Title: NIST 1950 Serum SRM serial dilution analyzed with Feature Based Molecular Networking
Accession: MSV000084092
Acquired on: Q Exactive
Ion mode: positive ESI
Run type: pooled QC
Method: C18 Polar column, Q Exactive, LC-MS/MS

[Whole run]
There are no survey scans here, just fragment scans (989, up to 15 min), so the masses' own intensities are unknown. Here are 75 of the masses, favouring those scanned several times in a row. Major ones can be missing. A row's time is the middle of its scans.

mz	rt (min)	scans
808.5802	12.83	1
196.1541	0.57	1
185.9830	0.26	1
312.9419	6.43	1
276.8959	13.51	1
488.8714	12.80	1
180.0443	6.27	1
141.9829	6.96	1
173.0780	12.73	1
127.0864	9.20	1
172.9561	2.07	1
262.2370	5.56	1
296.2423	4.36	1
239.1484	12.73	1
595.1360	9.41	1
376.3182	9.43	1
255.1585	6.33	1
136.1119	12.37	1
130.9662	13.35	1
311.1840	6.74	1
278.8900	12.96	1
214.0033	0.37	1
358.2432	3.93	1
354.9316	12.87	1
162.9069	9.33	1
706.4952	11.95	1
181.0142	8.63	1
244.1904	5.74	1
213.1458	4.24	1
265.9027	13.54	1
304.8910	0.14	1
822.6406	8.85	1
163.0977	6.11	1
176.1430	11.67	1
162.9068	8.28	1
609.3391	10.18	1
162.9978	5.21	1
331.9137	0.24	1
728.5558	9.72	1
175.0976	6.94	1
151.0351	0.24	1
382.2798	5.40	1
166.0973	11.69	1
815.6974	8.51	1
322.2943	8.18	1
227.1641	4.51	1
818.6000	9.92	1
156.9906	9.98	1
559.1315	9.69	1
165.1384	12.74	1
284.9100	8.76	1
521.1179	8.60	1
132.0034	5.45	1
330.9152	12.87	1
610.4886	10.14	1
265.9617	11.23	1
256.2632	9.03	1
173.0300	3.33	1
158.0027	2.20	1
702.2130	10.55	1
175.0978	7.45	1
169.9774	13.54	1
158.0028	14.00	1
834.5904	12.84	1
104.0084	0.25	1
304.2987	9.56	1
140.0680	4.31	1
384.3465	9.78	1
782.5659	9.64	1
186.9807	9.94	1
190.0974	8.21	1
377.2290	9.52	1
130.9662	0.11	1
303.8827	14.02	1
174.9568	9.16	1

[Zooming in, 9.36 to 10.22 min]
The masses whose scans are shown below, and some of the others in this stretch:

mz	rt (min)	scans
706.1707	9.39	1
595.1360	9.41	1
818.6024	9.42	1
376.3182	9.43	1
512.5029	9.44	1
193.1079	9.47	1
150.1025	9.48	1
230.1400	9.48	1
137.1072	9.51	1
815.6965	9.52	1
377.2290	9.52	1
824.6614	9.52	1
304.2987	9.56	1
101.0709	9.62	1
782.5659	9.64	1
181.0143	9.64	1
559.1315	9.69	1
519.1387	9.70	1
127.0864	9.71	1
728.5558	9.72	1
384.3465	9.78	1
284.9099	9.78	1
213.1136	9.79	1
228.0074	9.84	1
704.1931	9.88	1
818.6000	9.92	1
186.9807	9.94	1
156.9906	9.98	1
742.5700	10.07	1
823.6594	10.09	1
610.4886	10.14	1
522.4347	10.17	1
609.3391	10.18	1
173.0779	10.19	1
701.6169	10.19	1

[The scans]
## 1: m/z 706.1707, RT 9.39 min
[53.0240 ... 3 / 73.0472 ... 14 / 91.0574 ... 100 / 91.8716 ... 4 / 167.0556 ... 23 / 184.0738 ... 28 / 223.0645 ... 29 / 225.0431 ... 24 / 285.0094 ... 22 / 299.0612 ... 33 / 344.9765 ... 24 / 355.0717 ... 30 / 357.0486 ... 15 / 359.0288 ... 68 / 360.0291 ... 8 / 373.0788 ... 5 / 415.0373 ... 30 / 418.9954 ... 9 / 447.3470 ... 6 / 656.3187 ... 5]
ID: Likely siloxane background ion.

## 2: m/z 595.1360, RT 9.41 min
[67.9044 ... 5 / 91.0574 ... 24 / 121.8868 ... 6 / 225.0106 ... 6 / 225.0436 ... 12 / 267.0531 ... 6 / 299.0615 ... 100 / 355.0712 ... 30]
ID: Likely siloxane background ion.

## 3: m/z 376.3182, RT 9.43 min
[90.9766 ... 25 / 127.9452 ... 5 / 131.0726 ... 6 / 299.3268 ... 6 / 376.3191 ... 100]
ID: Ion formula C22H43NNaO2+; adduct and structure open. This ion alone may not settle the call.

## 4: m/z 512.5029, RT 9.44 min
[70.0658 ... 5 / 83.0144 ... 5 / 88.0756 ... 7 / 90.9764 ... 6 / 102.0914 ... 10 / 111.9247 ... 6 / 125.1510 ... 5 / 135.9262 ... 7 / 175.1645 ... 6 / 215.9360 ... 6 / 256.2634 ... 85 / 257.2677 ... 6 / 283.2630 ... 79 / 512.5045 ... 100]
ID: Ion formula C32H66NO3+; adduct and structure open.
Peak assignments:
- 70.0658: C4H8N+
- 88.0756: C4H10NO+
- 102.0914: C5H12NO+
- 256.2634: C16H34NO+
- 283.2630: C18H35O2+
- 512.5045: C32H66NO3+ precursor

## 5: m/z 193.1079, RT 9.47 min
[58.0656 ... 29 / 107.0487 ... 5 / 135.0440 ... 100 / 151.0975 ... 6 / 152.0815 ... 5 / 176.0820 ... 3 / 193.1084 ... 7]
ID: Best ion formula, uncertain: C9H13N4O+. This spectrum alone may not be enough to confirm it.
Peak assignments:
- 58.0656: C3H8N+
- 107.0487: C7H7O+ (C2H6N4 lost)
- 151.0975: C7H11N4+ (C2H2O lost)
- 152.0815: C7H10N3O+ (C2H3N lost)
- 193.1084: C9H13N4O+ precursor

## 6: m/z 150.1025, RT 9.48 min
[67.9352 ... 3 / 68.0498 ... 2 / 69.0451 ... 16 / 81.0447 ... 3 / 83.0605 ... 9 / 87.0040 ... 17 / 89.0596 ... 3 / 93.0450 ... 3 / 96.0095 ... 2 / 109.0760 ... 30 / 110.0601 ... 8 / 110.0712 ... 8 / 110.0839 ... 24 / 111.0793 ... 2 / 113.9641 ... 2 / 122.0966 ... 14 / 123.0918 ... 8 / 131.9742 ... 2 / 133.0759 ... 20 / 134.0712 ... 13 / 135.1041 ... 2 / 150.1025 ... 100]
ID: Ion formula C8H12N3+; adduct and structure open.
Peak assignments:
- 68.0498: C4H6N+ (C4H6N2 lost)
- 69.0451: C3H5N2+ (C5H7N lost)
- 81.0447: C4H5N2+ (C4H7N lost)
- 83.0605: C4H7N2+ (C4H5N lost)
- 93.0450: C5H5N2+ (C3H7N lost)
- 109.0760: C6H9N2+ (C2H3N lost)
- 110.0712: C5H8N3+ (C3H4 lost)
- 123.0918: C7H11N2+ (HCN lost)
- 133.0759: C8H9N2+ (NH3 lost)
- 134.0712: C7H8N3+ (CH4 lost)
- 150.1025: C8H12N3+ precursor

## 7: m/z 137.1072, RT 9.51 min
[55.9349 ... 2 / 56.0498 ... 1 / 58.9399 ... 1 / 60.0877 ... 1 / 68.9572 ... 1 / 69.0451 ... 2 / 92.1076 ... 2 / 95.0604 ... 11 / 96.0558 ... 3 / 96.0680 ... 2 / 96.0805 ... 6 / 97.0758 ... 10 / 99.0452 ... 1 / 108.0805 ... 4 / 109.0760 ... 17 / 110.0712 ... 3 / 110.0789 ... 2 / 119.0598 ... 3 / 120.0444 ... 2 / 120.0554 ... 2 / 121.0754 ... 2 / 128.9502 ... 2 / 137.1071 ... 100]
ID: Ion formula C8H13N2+; adduct and structure open.
Peak assignments:
- 56.0498: C3H6N+ (C5H7N lost)
- 69.0451: C3H5N2+ (C5H8 lost)
- 95.0604: C5H7N2+ (C3H6 lost)
- 96.0805: C6H10N+ (C2H3N lost)
- 97.0758: C5H9N2+ (C3H4 lost)
- 108.0805: C7H10N+ (CH3N lost)
- 109.0760: C6H9N2+ (C2H4 lost)
- 121.0754: C7H9N2+ (CH4 lost)
- 137.1071: C8H13N2+ precursor

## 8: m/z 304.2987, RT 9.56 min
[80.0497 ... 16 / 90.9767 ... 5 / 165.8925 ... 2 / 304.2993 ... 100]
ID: Ion formula C21H38N+; adduct and structure open.
Peak assignments:
- 80.0497: C5H6N+
- 304.2993: C21H38N+ precursor

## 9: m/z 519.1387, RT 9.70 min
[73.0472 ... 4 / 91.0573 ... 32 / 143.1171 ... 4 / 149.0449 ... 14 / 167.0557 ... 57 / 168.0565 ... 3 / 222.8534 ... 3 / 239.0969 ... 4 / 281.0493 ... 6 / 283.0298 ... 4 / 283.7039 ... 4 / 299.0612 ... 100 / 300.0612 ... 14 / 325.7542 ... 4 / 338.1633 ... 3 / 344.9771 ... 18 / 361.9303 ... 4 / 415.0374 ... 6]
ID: Likely siloxane background ion.

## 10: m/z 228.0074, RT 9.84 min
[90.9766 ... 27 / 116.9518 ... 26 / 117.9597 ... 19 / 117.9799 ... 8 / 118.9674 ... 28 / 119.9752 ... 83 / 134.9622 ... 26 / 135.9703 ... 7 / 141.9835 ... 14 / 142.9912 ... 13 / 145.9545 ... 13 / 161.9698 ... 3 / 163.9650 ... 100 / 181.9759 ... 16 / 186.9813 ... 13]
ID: Likely inorganic or metal-containing ion.

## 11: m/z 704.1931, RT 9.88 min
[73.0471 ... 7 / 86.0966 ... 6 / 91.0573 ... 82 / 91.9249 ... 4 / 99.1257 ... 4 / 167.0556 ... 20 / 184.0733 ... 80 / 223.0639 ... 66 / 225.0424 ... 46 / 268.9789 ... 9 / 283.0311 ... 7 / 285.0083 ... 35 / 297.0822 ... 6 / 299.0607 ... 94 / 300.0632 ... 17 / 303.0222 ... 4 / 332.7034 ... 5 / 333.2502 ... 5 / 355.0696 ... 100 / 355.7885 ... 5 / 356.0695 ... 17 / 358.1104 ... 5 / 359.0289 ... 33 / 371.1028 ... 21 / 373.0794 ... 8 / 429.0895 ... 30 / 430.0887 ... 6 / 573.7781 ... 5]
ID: Likely siloxane background ion.

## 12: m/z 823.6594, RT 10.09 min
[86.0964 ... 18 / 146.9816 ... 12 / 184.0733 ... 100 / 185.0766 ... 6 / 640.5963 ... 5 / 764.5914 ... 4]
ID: Best ion formula, uncertain: C46H93N2NaO6P+.
Peak assignments:
- 86.0964: C5H12N+
- 146.9816: C2H5NaO4P+
- 764.5914: C43H84NNaO6P+ (C3H9N lost)

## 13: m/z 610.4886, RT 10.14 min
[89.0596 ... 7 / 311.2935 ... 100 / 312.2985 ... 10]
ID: Tentatively CCCCCCCCCCCCCCCCCC(=O)OCCOCCOCCOCCOCCOCCOCCO or a related isomer (C32H64O9, [M+NH4]+). Likely class: Fatty Acyls.
Peak assignments:
- 311.2935: C20H39O2+

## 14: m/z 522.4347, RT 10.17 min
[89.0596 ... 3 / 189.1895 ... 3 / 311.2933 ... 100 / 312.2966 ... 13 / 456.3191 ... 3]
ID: Ion formula C28H60NO7+; adduct and structure open. Much of the strong signal is not assigned to this ion.

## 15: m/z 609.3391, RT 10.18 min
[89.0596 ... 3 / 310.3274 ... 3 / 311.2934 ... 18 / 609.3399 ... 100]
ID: Likely Cc1cc(CCC(=O)OCCOCCOCCOC(=O)CCc2cc(C)c(O)c(C(C)(C)C)c2)cc(C(C)(C)C)c1O (C34H50O8, [M+Na]+). Likely class: Benzene and substituted derivatives. This ion alone may not settle the call.
Peak assignments:
- 311.2934: C20H39O2+
- 609.3399: C34H50NaO8+ precursor

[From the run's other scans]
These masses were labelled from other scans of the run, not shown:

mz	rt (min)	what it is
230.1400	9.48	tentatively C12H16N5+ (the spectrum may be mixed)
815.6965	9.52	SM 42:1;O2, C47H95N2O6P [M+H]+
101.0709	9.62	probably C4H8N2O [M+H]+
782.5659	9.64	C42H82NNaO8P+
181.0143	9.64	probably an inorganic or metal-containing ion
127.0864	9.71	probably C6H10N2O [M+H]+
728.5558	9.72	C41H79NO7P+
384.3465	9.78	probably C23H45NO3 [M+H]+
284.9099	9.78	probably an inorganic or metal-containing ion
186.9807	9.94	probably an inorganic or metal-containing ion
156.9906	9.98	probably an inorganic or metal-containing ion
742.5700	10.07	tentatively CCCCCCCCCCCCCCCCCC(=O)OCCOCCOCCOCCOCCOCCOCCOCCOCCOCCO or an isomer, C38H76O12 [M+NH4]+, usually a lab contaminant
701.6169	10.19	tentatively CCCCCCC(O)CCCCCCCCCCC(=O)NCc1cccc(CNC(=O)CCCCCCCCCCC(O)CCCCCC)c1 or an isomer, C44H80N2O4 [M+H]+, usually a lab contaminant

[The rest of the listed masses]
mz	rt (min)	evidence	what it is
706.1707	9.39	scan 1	probably a siloxane background ion
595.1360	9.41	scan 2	probably a siloxane background ion
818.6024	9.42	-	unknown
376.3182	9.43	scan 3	probably C22H43NNaO2+
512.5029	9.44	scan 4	C32H66NO3+
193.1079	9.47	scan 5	tentatively C9H13N4O+
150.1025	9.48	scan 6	C8H12N3+
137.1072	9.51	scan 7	C8H13N2+
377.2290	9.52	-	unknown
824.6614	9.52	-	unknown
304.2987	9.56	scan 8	C21H38N+
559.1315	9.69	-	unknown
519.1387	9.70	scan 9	probably a siloxane background ion
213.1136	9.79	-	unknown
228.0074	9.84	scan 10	probably an inorganic or metal-containing ion
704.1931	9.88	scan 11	probably a siloxane background ion
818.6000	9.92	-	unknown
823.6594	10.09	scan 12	tentatively C46H93N2NaO6P+
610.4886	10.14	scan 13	tentatively CCCCCCCCCCCCCCCCCC(=O)OCCOCCOCCOCCOCCOCCOCCO or an isomer, C32H64O9 [M+NH4]+, usually a lab contaminant
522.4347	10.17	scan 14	probably C28H60NO7+ (the spectrum may be mixed)
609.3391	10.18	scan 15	likely Cc1cc(CCC(=O)OCCOCCOCCOC(=O)CCc2cc(C)c(O)c(C(C)(C)C)c2)cc(C(C)(C)C)c1O, C34H50O8 [M+Na]+, usually a lab contaminant
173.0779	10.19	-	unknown